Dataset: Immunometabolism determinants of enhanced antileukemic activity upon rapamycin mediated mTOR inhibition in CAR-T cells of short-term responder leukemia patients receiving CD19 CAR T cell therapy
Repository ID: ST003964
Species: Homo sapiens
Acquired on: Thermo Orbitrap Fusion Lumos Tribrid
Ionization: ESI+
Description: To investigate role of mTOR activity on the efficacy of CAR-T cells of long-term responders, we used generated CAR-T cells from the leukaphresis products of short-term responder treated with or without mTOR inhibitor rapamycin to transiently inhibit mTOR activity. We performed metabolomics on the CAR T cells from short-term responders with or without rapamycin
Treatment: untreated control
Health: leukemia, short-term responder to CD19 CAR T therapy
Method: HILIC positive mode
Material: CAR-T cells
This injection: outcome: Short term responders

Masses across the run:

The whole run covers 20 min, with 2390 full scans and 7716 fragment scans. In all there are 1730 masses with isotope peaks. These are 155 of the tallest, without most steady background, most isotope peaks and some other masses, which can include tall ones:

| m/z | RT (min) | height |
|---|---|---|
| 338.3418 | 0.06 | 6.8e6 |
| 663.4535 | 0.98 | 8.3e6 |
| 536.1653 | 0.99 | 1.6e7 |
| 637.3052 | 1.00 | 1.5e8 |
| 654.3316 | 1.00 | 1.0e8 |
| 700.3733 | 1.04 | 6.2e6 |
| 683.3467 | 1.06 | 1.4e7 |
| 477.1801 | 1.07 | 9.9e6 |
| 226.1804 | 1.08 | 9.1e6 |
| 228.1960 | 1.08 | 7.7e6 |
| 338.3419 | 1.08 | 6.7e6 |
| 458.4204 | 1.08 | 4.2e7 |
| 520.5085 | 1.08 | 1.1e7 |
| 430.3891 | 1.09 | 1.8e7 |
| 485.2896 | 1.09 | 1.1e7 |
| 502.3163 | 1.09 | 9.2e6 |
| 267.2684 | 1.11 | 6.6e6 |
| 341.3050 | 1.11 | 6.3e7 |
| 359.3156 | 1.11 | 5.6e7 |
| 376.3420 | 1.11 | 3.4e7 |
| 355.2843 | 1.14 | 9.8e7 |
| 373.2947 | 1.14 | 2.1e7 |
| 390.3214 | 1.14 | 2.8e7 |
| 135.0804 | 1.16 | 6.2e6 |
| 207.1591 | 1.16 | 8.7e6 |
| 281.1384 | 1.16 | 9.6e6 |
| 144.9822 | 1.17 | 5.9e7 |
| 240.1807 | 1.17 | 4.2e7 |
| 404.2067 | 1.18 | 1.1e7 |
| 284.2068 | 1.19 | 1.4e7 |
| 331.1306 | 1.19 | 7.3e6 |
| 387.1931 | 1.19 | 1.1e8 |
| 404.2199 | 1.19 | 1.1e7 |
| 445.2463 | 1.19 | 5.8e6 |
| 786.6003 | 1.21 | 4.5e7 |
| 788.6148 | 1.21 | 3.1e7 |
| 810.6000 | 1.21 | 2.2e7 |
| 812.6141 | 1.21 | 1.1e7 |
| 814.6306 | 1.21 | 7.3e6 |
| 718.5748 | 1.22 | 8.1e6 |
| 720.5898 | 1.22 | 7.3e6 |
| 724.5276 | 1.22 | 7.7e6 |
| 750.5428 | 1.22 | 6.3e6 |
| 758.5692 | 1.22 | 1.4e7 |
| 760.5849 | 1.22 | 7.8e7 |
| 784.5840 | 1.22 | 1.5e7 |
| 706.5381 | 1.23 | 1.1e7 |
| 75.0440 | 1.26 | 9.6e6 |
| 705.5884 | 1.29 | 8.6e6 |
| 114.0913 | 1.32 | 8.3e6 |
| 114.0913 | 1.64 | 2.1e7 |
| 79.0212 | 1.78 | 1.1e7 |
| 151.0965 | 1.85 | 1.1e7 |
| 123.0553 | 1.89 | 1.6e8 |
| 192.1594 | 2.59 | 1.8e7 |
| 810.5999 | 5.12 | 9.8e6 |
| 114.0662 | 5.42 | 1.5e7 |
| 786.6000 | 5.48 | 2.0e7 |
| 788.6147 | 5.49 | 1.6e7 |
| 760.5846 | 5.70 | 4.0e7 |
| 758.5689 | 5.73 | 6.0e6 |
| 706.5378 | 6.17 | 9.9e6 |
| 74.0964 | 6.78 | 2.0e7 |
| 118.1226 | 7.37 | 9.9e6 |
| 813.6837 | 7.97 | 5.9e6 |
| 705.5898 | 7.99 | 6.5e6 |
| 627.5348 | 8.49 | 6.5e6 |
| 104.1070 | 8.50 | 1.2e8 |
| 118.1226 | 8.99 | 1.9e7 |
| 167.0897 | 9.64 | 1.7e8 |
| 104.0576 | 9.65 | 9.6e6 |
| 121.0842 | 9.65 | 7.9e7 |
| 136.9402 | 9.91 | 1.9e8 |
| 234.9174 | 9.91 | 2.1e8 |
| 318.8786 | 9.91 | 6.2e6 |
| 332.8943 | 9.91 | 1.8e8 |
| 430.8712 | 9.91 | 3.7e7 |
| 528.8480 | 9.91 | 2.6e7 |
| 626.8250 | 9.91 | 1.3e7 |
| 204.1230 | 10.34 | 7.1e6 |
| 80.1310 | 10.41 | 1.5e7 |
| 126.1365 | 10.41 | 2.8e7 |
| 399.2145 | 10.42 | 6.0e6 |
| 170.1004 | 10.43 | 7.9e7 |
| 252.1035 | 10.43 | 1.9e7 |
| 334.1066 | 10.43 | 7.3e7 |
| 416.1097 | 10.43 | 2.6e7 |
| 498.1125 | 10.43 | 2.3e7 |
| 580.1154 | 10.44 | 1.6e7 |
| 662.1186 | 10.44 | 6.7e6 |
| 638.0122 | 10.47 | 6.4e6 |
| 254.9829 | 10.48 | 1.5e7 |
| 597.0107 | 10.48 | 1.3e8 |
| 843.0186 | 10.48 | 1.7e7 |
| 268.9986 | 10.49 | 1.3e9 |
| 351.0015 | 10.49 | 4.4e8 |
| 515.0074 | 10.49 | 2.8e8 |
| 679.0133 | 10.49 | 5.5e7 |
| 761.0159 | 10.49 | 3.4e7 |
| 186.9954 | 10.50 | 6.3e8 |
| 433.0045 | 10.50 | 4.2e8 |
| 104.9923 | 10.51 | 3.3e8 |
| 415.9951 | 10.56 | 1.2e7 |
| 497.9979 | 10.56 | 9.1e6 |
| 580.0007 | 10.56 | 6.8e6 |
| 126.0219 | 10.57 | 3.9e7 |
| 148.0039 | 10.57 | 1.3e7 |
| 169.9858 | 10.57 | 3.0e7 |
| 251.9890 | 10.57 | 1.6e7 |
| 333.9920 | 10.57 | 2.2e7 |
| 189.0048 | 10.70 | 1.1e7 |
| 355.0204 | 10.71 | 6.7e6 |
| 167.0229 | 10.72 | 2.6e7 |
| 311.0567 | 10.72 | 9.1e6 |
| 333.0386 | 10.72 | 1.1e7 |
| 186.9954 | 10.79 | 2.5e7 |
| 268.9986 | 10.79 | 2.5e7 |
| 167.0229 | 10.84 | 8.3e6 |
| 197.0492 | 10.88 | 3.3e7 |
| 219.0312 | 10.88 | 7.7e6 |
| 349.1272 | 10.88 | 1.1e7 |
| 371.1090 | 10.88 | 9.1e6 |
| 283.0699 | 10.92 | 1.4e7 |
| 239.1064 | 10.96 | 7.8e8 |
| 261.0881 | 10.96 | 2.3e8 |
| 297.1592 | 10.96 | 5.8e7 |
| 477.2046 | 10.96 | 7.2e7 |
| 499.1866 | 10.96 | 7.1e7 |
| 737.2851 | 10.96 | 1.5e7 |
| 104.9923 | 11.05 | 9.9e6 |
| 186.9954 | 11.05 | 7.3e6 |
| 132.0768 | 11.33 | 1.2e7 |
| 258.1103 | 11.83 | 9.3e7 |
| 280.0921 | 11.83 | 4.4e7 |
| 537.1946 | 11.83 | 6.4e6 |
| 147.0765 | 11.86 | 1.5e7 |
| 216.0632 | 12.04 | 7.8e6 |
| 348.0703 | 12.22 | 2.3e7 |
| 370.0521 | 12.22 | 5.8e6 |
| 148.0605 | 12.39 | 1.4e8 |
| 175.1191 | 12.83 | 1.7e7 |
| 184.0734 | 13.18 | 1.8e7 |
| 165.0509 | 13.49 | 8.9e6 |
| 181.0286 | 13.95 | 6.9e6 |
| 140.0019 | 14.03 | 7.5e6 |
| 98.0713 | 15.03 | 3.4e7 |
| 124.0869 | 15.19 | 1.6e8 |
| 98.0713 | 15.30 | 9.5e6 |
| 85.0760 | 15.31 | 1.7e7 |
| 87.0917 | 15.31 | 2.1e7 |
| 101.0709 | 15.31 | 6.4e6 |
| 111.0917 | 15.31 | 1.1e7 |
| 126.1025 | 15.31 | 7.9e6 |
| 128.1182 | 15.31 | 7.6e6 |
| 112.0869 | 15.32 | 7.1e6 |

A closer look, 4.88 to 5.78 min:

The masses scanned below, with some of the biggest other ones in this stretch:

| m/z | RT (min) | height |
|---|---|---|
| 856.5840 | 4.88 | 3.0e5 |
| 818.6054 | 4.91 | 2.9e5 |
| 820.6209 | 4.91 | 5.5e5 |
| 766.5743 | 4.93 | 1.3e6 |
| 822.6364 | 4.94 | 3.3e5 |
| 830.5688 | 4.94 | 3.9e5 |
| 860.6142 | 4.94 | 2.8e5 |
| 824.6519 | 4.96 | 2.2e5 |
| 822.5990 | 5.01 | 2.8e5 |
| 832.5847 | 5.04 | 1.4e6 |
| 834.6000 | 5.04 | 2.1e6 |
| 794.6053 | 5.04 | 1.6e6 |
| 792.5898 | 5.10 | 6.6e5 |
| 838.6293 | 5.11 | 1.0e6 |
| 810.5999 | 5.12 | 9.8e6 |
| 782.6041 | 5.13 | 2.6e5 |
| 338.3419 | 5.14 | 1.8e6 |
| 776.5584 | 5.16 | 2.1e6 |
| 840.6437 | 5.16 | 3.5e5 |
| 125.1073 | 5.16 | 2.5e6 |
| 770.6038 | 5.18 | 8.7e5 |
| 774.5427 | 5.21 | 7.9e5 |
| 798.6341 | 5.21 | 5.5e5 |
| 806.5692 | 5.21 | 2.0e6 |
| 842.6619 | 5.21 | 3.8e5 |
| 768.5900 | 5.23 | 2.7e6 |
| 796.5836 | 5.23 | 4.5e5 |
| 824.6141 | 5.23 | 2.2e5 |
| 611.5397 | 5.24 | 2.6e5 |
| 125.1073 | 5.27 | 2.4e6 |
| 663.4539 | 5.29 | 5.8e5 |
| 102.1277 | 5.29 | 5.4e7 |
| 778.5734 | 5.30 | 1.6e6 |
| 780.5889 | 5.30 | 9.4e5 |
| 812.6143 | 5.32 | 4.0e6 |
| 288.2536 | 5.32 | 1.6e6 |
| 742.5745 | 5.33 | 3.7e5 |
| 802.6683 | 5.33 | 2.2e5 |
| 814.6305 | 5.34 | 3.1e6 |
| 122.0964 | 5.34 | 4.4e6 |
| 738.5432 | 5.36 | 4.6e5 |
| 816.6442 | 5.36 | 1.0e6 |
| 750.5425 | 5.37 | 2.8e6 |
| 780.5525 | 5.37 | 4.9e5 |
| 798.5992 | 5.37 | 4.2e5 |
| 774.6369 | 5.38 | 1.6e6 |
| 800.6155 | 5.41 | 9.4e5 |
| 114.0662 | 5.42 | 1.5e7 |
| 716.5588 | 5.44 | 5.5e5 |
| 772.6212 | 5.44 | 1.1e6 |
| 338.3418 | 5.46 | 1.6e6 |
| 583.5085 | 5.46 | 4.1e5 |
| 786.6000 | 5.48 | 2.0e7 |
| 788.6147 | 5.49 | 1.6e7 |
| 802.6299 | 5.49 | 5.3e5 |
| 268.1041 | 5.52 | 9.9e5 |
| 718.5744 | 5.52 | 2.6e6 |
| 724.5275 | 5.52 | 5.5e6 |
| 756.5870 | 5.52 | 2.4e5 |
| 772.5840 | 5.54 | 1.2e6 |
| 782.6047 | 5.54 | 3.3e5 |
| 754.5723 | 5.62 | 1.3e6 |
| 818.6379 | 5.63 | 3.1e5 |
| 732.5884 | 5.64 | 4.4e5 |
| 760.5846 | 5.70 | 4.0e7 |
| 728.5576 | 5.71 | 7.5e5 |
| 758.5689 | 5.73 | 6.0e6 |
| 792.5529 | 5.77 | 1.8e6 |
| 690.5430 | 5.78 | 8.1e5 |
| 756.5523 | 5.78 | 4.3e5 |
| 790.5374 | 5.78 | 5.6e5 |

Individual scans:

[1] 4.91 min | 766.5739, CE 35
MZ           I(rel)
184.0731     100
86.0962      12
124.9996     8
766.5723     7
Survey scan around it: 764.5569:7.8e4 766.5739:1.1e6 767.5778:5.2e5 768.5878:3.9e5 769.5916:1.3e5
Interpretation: Level 3: PC O-36:5 | C44H80NO7P | [M+H]+. Sum composition; the individual chains are not resolved.
Peak formulas, by exact mass:
86.0962 = C5H12N+
124.9996 = C2H6O4P+
184.0731 = C5H15NO4P+
766.5723 = C44H81NO7P+ precursor

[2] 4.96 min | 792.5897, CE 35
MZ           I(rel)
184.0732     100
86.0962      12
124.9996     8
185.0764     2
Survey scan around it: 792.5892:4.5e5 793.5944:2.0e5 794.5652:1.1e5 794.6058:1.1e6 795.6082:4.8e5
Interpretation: [M+H]+ of PC O-38:6, C46H82NO7P (rule-based lipid annotation).
Peak formulas, by exact mass:
86.0962 = C5H12N+
124.9996 = C2H6O4P+
184.0732 = C5H15NO4P+

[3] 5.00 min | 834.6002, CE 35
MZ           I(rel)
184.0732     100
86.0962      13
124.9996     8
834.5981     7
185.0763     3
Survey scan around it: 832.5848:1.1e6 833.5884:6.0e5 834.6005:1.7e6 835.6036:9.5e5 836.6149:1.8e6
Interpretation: PC 40:6, C48H84NO8P, [M+H]+; phosphatidylcholine by its class-specific fragments.
Peak formulas, by exact mass:
86.0962 = C5H12N+
124.9996 = C2H6O4P+
184.0732 = C5H15NO4P+
834.5981 = C48H85NO8P+ precursor

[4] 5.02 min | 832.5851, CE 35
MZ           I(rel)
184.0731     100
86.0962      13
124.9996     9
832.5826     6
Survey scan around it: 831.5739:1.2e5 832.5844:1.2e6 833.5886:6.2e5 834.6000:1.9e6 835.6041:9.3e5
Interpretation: Likely formula C48H82NO8P ([M+H]+, ion C48H83NO8P+). Confidence 0.99.
Peak formulas, by exact mass:
86.0962 = C5H12N+
124.9996 = C2H6O4P+
184.0731 = C5H15NO4P+
832.5826 = C48H83NO8P+ precursor

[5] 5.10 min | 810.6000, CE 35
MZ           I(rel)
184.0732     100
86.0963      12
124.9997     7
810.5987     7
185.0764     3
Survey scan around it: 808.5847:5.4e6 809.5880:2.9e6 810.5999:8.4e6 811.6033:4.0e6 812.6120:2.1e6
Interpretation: Level 3: PC 38:4 | C46H84NO8P | [M+H]+. Only the total of carbons and double bonds is known.
Peak formulas, by exact mass:
86.0963 = C5H12N+
124.9997 = C2H6O4P+
184.0732 = C5H15NO4P+
810.5987 = C46H85NO8P+ precursor

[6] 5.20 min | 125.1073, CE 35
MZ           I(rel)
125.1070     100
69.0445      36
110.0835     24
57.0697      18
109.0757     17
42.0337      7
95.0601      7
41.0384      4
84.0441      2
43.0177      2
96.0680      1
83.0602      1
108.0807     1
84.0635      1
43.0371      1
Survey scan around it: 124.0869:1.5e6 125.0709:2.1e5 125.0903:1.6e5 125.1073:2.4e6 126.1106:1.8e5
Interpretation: Ion formula C7H13N2+; adduct and structure open. Confidence 1.00. Likely class: Azoles.
Peak formulas, by exact mass:
41.0384 = C3H5+ (loss of C4H8N2)
42.0337 = C2H4N+ (loss of C5H9N)
57.0697 = C4H9+ (loss of C3H4N2)
69.0445 = C3H5N2+ (loss of C4H8)
95.0601 = C5H7N2+ (loss of C2H6)
109.0757 = C6H9N2+ (loss of CH4)
125.1070 = C7H13N2+ precursor

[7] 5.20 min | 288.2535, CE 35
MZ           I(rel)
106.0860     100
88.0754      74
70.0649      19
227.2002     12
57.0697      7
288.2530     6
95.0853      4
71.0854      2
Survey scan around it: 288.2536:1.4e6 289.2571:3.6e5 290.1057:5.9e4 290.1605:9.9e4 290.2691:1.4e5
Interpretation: C16H33NO3, seen as [M+H]+. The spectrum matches Lauryl diethanolamide, CCCCCCCCCCCC(=O)N(CCO)CCO (MSI level 2). Chain, branch and double-bond positions are not determined. Class: Lipids and lipid-like molecules / Fatty Acyls.
Peak formulas, by exact mass:
57.0697 = C4H9+
70.0649 = C4H8N+
71.0854 = C5H11+
88.0754 = C4H10NO+
95.0853 = C7H11+
106.0860 = C4H12NO2+
227.2002 = C14H27O2+ (loss of C2H7NO)
288.2530 = C16H34NO3+ precursor

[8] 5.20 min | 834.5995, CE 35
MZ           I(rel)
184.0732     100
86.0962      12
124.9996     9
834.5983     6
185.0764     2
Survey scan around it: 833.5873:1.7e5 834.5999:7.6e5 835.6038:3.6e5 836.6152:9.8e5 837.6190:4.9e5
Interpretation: Lipid PC 40:6 (C48H84NO8P, [M+H]+); chains and positions are not fixed. Confidence 0.98.
Peak formulas, by exact mass:
86.0962 = C5H12N+
124.9996 = C2H6O4P+
184.0732 = C5H15NO4P+
834.5983 = C48H85NO8P+ precursor

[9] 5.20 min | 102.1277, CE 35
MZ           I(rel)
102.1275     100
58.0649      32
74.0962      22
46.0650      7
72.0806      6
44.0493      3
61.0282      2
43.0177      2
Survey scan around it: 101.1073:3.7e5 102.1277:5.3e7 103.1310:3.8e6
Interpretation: Ion formula C6H16N+; adduct and structure open. Confidence 1.00.
Peak formulas, by exact mass:
44.0493 = C2H6N+ (loss of C4H10)
46.0650 = C2H8N+ (loss of C4H8)
58.0649 = C3H8N+ (loss of C3H8)
72.0806 = C4H10N+ (loss of C2H6)
74.0962 = C4H12N+ (loss of C2H4)
102.1275 = C6H16N+ precursor

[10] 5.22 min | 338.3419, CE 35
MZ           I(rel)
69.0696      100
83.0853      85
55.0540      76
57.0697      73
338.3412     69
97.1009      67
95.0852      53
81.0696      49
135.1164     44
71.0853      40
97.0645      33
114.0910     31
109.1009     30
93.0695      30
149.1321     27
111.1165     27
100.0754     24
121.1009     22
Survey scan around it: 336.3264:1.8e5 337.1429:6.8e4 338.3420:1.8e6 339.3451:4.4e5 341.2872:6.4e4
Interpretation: Likely formula C22H43NO ([M+H]+, ion C22H44NO+). Confidence 0.96. Likely class: Fatty Acyls.
Peak formulas, by exact mass:
55.0540 = C4H7+
57.0697 = C4H9+
69.0696 = C5H9+
71.0853 = C5H11+
81.0696 = C6H9+
83.0853 = C6H11+
93.0695 = C7H9+
95.0852 = C7H11+
97.0645 = C6H9O+
97.1009 = C7H13+
100.0754 = C5H10NO+
109.1009 = C8H13+
111.1165 = C8H15+
114.0910 = C6H12NO+
121.1009 = C9H13+
135.1164 = C10H15+
149.1321 = C11H17+
338.3412 = C22H44NO+ precursor

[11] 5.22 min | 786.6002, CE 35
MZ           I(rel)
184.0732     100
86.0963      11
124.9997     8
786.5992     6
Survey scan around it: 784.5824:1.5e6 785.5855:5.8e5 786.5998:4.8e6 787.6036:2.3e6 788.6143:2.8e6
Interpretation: Level 3: PC 36:2 | C44H84NO8P | [M+H]+.
Peak formulas, by exact mass:
86.0963 = C5H12N+
124.9997 = C2H6O4P+
184.0732 = C5H15NO4P+
786.5992 = C44H85NO8P+ precursor

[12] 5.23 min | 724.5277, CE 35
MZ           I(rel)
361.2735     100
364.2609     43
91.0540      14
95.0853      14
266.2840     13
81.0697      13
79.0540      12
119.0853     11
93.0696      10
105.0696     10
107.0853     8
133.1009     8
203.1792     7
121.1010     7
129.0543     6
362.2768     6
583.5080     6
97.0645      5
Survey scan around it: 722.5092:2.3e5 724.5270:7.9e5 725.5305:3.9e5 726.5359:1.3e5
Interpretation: Likely formula C41H74NO7P ([M+H]+, ion C41H75NO7P+). Confidence 0.99.
Peak formulas, by exact mass:
79.0540 = C6H7+
81.0697 = C6H9+
91.0540 = C7H7+
93.0696 = C7H9+
95.0853 = C7H11+
97.0645 = C6H9O+
105.0696 = C8H9+
107.0853 = C8H11+
119.0853 = C9H11+
121.1010 = C9H13+
129.0543 = C6H9O3+
133.1009 = C10H13+
203.1792 = C15H23+
266.2840 = C18H36N+
361.2735 = C23H37O3+
364.2609 = C18H39NO4P+
583.5080 = C39H67O3+

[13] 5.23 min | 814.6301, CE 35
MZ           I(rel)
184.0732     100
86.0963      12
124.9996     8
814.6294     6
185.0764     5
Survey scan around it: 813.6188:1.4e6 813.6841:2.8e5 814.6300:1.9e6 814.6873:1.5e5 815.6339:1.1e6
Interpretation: phosphatidylcholine; PC 38:2; C46H88NO8P; [M+H]+. Sum composition; the individual chains are not resolved.
Peak formulas, by exact mass:
86.0963 = C5H12N+
124.9996 = C2H6O4P+
184.0732 = C5H15NO4P+
814.6294 = C46H89NO8P+ precursor

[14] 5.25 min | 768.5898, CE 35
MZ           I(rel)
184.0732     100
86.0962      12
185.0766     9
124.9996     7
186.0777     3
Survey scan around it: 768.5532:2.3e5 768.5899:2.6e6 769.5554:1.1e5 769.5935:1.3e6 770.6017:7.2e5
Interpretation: Lipid: PC O-36:4 (C44H82NO7P, [M+H]+). Sum composition; the individual chains are not resolved.
Peak formulas, by exact mass:
86.0962 = C5H12N+
124.9996 = C2H6O4P+
184.0732 = C5H15NO4P+

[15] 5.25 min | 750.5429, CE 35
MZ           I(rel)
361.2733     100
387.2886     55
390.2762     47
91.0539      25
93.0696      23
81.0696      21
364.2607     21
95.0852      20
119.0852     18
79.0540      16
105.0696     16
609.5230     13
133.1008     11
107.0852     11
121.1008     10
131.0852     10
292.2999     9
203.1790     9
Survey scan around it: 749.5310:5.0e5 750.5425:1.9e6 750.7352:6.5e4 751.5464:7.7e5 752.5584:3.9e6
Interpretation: Ion formula C43H77NO7P+; adduct and structure open. Confidence 1.00. Likely class: Glycerophospholipids.
Peak formulas, by exact mass:
79.0540 = C6H7+
81.0696 = C6H9+
91.0539 = C7H7+
93.0696 = C7H9+
95.0852 = C7H11+
105.0696 = C8H9+
107.0852 = C8H11+
119.0852 = C9H11+
121.1008 = C9H13+
131.0852 = C10H11+
133.1008 = C10H13+
203.1790 = C15H23+
292.2999 = C20H38N+
361.2733 = C23H37O3+
364.2607 = C18H39NO4P+
387.2886 = C25H39O3+
390.2762 = C20H41NO4P+
609.5230 = C41H69O3+

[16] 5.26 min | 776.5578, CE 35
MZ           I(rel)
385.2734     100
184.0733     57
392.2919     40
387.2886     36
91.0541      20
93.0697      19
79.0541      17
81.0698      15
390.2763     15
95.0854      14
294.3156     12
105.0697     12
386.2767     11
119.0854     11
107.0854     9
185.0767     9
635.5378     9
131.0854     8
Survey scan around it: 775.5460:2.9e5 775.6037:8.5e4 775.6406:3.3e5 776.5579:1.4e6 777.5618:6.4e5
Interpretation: Ion formula C45H79NO7P+; adduct and structure open. Confidence 1.00.
Peak formulas, by exact mass:
79.0541 = C6H7+
81.0698 = C6H9+
91.0541 = C7H7+
93.0697 = C7H9+
95.0854 = C7H11+
105.0697 = C8H9+
107.0854 = C8H11+
119.0854 = C9H11+
131.0854 = C10H11+
184.0733 = C5H15NO4P+
294.3156 = C20H40N+
385.2734 = C25H37O3+
387.2886 = C25H39O3+
390.2763 = C20H41NO4P+
392.2919 = C20H43NO4P+
635.5378 = C43H71O3+

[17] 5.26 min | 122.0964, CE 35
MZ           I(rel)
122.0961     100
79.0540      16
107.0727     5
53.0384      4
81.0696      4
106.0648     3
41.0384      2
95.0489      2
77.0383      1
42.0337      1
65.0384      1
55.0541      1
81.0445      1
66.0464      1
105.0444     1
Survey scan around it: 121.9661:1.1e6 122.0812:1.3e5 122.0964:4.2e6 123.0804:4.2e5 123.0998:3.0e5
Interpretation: Likely formula C8H11N ([M+H]+, ion C8H12N+). Confidence 0.97. Likely class: Pyridines and derivatives.
Chance of each structure for C8H11N [M+H]+:
0.47 2,4,6-Trimethylpyridine, Cc1cc(C)nc(C)c1
0.15 2,3,6-trimethylpyridine, Cc1ccc(C)c(C)n1
0.38 none of these
Peak formulas, by exact mass:
41.0384 = C3H5+ (loss of C5H7N)
42.0337 = C2H4N+ (loss of C6H8)
53.0384 = C4H5+ (loss of C4H7N)
55.0541 = C4H7+ (loss of C4H5N)
65.0384 = C5H5+ (loss of C3H7N)
77.0383 = C6H5+ (loss of C2H7N)
79.0540 = C6H7+ (loss of C2H5N)
81.0696 = C6H9+ (loss of C2H3N)
106.0648 = C7H8N+ (loss of CH4)
107.0727 = C7H9N+•
122.0961 = C8H12N+ precursor

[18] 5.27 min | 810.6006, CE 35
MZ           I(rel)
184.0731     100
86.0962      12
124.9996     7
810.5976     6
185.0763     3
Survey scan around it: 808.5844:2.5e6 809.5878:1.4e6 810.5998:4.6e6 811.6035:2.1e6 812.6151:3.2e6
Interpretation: Level 3: PC 38:4 | C46H84NO8P | [M+H]+. Sum composition; the individual chains are not resolved.
Peak formulas, by exact mass:
86.0962 = C5H12N+
124.9996 = C2H6O4P+
184.0731 = C5H15NO4P+
810.5976 = C46H85NO8P+ precursor

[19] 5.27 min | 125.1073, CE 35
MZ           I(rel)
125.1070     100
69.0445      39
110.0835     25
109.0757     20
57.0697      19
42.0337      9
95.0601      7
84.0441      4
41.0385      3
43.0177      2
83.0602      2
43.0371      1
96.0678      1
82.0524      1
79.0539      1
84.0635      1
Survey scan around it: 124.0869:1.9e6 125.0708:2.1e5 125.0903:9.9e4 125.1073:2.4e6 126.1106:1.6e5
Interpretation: Ion formula C7H13N2+; adduct and structure open. Confidence 1.00.
Peak formulas, by exact mass:
41.0385 = C3H5+ (loss of C4H8N2)
42.0337 = C2H4N+ (loss of C5H9N)
57.0697 = C4H9+ (loss of C3H4N2)
69.0445 = C3H5N2+ (loss of C4H8)
83.0602 = C4H7N2+ (loss of C3H6)
95.0601 = C5H7N2+ (loss of C2H6)
109.0757 = C6H9N2+ (loss of CH4)
125.1070 = C7H13N2+ precursor

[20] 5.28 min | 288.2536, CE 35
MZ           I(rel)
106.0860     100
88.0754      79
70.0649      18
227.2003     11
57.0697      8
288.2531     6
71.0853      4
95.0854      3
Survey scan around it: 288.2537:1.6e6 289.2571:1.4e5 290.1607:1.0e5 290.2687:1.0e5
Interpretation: Lauryl diethanolamide, C16H33NO3, [M+H]+, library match (level 2). SMILES CCCCCCCCCCCC(=O)N(CCO)CCO The spectrum does not place double bonds or branches. Class: Fatty Acyls.
Peak formulas, by exact mass:
57.0697 = C4H9+
70.0649 = C4H8N+
71.0853 = C5H11+
88.0754 = C4H10NO+
95.0854 = C7H11+
106.0860 = C4H12NO2+
227.2003 = C14H27O2+ (loss of C2H7NO)
288.2531 = C16H34NO3+ precursor

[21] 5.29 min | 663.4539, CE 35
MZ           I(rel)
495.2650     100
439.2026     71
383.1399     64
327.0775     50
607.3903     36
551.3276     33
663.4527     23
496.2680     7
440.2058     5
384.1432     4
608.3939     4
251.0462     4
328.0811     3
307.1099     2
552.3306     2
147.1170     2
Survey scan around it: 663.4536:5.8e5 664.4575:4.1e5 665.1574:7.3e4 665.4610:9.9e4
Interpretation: C42H63O4P, [M+H]+: Tris(2,4-di-tert-butylphenyl)phosphate or an isomer (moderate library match). CC(C)(C)c1ccc(OP(=O)(Oc2ccc(C(C)(C)C)cc2C(C)(C)C)Oc2ccc(C(C)(C)C)cc2C(C)(C)C)c(C(C)(C)C)c1.
Peak formulas, by exact mass:
327.0775 = C18H16O4P+
383.1399 = C22H24O4P+
439.2026 = C26H32O4P+
495.2650 = C30H40O4P+
551.3276 = C34H48O4P+
607.3903 = C38H56O4P+ (loss of C4H8)
663.4527 = C42H64O4P+ precursor

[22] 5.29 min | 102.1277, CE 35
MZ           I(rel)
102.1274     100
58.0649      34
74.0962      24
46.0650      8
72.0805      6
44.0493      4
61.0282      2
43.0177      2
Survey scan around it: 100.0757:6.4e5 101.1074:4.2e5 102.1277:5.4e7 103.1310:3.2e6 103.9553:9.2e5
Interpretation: Ion formula C6H16N+; adduct and structure open. Confidence 1.00. Likely class: Organonitrogen compounds.
Peak formulas, by exact mass:
44.0493 = C2H6N+ (loss of C4H10)
46.0650 = C2H8N+ (loss of C4H8)
58.0649 = C3H8N+ (loss of C3H8)
72.0805 = C4H10N+ (loss of C2H6)
74.0962 = C4H12N+ (loss of C2H4)
102.1274 = C6H16N+ precursor

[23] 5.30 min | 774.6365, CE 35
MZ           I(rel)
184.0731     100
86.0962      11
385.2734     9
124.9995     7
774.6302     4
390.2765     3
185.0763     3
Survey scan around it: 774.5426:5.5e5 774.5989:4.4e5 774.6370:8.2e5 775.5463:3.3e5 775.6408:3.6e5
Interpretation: Likely formula C44H88NO7P ([M+H]+, ion C44H89NO7P+). Confidence 0.97. Likely class: Glycerophospholipids.
Peak formulas, by exact mass:
86.0962 = C5H12N+
124.9995 = C2H6O4P+
184.0731 = C5H15NO4P+
385.2734 = C25H37O3+
774.6302 = C44H89NO7P+ precursor

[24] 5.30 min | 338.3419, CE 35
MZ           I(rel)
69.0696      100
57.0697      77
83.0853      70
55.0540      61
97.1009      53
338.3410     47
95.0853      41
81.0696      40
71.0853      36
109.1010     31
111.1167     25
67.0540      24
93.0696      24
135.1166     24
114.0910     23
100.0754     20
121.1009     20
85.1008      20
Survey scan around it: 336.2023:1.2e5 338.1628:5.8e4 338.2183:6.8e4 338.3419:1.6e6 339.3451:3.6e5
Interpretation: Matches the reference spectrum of FA 22:1 amide: C22H43NO, ion [M+H]+. Compound class: fatty acid amide.
Peak formulas, by exact mass:
55.0540 = C4H7+
57.0697 = C4H9+
67.0540 = C5H7+
69.0696 = C5H9+
71.0853 = C5H11+
81.0696 = C6H9+
83.0853 = C6H11+
85.1008 = C6H13+
93.0696 = C7H9+
95.0853 = C7H11+
97.1009 = C7H13+
100.0754 = C5H10NO+
109.1010 = C8H13+
111.1167 = C8H15+
114.0910 = C6H12NO+
121.1009 = C9H13+
135.1166 = C10H15+
338.3410 = C22H44NO+ precursor

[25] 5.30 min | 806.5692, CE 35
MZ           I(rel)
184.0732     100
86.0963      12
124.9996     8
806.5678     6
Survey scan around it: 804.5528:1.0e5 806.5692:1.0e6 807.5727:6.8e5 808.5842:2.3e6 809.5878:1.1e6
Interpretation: Lipid PC 38:6 (C46H80NO8P, [M+H]+); chains and positions are not fixed. Confidence 0.98.
Peak formulas, by exact mass:
86.0963 = C5H12N+
124.9996 = C2H6O4P+
184.0732 = C5H15NO4P+
806.5678 = C46H81NO8P+ precursor

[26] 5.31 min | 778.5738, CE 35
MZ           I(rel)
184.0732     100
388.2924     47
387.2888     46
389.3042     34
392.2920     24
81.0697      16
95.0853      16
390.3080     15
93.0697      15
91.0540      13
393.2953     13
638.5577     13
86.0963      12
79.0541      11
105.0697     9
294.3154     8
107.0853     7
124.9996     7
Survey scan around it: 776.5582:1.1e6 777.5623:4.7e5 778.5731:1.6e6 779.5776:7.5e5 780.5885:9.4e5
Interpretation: Ion formula C45H81NO7P+; adduct and structure open. Confidence 0.97. Likely class: Glycerophospholipids.
Peak formulas, by exact mass:
79.0541 = C6H7+
81.0697 = C6H9+
86.0963 = C5H12N+
91.0540 = C7H7+
93.0697 = C7H9+
95.0853 = C7H11+
105.0697 = C8H9+
107.0853 = C8H11+
124.9996 = C2H6O4P+
184.0732 = C5H15NO4P+
294.3154 = C20H40N+
387.2888 = C25H39O3+
389.3042 = C25H41O3+
392.2920 = C20H43NO4P+

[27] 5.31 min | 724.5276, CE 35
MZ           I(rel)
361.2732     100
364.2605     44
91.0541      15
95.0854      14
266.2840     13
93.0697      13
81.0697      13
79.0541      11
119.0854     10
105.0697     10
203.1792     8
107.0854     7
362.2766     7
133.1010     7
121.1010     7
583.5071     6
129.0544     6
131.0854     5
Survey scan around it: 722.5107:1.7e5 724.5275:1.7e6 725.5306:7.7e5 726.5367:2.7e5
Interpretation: Likely formula C41H74NO7P ([M+H]+, ion C41H75NO7P+). Confidence 0.99. Likely class: Glycerophospholipids.
Peak formulas, by exact mass:
79.0541 = C6H7+
81.0697 = C6H9+
91.0541 = C7H7+
93.0697 = C7H9+
95.0854 = C7H11+
105.0697 = C8H9+
107.0854 = C8H11+
119.0854 = C9H11+
121.1010 = C9H13+
129.0544 = C6H9O3+
131.0854 = C10H11+
133.1010 = C10H13+
203.1792 = C15H23+
266.2840 = C18H36N+
361.2732 = C23H37O3+
364.2605 = C18H39NO4P+
583.5071 = C39H67O3+

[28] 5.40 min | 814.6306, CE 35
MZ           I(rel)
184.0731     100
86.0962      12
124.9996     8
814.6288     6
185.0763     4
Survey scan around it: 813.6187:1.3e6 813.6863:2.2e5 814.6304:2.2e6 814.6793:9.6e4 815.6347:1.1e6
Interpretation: Lipid: PC 38:2 (C46H88NO8P, [M+H]+).
Peak formulas, by exact mass:
86.0962 = C5H12N+
124.9996 = C2H6O4P+
184.0731 = C5H15NO4P+
814.6288 = C46H89NO8P+ precursor

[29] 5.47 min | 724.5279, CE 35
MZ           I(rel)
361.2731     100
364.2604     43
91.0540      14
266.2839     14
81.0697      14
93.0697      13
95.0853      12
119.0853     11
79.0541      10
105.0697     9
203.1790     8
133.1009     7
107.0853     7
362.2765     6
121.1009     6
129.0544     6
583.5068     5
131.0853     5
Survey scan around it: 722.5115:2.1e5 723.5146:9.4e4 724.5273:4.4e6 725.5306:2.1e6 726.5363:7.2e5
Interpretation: Likely formula C41H74NO7P ([M+H]+, ion C41H75NO7P+). Confidence 0.99. Likely class: Glycerophospholipids.
Peak formulas, by exact mass:
79.0541 = C6H7+
81.0697 = C6H9+
91.0540 = C7H7+
93.0697 = C7H9+
95.0853 = C7H11+
105.0697 = C8H9+
107.0853 = C8H11+
119.0853 = C9H11+
121.1009 = C9H13+
129.0544 = C6H9O3+
131.0853 = C10H11+
133.1009 = C10H13+
203.1790 = C15H23+
266.2839 = C18H36N+
361.2731 = C23H37O3+
364.2604 = C18H39NO4P+
583.5068 = C39H67O3+

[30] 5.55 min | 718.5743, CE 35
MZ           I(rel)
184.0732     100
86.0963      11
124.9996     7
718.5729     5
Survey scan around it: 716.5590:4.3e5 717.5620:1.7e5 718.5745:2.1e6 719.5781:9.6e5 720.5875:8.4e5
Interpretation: Level 3: PC O-32:1 | C40H80NO7P | [M+H]+. Sum composition; the individual chains are not resolved.
Peak formulas, by exact mass:
86.0963 = C5H12N+
124.9996 = C2H6O4P+
184.0732 = C5H15NO4P+
718.5729 = C40H81NO7P+ precursor

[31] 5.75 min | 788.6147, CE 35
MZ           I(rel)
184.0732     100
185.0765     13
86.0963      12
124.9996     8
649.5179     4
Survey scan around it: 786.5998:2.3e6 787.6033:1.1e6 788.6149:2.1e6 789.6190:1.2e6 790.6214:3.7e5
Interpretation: Fragments are those of a phosphatidylcholine. Mass fits PC 36:1, C44H86NO8P, as [M+H]+.
Peak formulas, by exact mass:
86.0963 = C5H12N+
124.9996 = C2H6O4P+
184.0732 = C5H15NO4P+

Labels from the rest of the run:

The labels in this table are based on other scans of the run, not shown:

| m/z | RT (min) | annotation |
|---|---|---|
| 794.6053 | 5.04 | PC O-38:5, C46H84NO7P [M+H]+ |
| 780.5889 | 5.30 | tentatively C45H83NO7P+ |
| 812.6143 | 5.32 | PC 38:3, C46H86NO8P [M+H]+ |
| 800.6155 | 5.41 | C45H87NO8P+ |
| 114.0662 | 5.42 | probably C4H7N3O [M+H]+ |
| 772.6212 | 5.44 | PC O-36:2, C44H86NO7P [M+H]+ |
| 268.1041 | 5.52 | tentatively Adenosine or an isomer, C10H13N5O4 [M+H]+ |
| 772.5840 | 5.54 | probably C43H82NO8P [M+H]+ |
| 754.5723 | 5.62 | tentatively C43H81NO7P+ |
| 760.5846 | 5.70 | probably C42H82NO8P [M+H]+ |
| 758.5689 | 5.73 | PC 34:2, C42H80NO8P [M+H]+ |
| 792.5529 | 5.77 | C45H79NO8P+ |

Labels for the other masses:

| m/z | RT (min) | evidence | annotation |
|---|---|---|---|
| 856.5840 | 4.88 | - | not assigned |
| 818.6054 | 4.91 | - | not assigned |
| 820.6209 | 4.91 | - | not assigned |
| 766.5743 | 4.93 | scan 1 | PC O-36:5, C44H80NO7P [M+H]+ |
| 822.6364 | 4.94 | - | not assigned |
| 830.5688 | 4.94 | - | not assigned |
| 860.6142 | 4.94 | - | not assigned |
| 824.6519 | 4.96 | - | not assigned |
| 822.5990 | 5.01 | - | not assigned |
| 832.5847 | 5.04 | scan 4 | probably C48H82NO8P [M+H]+ |
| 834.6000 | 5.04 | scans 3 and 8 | PC 40:6, C48H84NO8P [M+H]+ |
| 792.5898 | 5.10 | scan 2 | PC O-38:6, C46H82NO7P [M+H]+ |
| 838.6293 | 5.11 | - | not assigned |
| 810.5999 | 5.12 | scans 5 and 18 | PC 38:4, C46H84NO8P [M+H]+ |
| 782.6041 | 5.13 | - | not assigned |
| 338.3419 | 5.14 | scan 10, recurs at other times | probably C22H43NO [M+H]+ (perhaps background, or a peak's tail) |
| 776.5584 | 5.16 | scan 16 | C45H79NO7P+ |
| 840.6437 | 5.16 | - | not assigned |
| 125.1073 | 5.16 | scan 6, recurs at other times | C7H13N2+ (perhaps background, or a peak's tail) |
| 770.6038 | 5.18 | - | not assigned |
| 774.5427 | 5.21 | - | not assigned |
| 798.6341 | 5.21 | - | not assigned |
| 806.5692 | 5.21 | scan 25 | PC 38:6, C46H80NO8P [M+H]+ |
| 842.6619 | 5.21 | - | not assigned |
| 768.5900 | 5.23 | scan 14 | PC O-36:4, C44H82NO7P [M+H]+ |
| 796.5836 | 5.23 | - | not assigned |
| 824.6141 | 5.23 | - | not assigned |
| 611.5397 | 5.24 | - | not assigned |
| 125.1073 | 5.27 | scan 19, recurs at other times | C7H13N2+ (perhaps background, or a peak's tail) |
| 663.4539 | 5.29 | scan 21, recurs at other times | tentatively Tris(2,4-di-tert-butylphenyl)phosphate or an isomer, C42H63O4P [M+H]+, usually a lab contaminant (perhaps background, or a peak's tail) |
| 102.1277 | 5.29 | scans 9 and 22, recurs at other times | C6H16N+ (perhaps background, or a peak's tail) |
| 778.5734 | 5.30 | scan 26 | C45H81NO7P+ |
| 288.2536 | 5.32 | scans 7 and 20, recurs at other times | putatively Lauryl diethanolamide or an isomer, C16H33NO3 [M+H]+, usually a lab contaminant (perhaps background, or a peak's tail) |
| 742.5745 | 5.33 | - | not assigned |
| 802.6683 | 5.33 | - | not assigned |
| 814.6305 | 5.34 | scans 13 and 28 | PC 38:2, C46H88NO8P [M+H]+ |
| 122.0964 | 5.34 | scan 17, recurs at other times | probably C8H11N [M+H]+ (perhaps background, or a peak's tail) |
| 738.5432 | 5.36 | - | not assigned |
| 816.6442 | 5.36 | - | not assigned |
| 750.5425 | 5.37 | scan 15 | C43H77NO7P+ |
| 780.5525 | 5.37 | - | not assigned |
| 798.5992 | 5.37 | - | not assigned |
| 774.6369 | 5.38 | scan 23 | probably C44H88NO7P [M+H]+ |
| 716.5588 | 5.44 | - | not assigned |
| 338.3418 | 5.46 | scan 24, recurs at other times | putatively FA 22:1 amide, C22H43NO [M+H]+, usually a lab contaminant (perhaps background, or a peak's tail) |
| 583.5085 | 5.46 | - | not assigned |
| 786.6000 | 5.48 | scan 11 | PC 36:2, C44H84NO8P [M+H]+ |
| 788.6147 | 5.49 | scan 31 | PC 36:1, C44H86NO8P [M+H]+ |
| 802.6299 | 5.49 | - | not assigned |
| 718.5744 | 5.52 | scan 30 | PC O-32:1, C40H80NO7P [M+H]+ |
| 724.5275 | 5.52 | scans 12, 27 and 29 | probably C41H74NO7P [M+H]+ |
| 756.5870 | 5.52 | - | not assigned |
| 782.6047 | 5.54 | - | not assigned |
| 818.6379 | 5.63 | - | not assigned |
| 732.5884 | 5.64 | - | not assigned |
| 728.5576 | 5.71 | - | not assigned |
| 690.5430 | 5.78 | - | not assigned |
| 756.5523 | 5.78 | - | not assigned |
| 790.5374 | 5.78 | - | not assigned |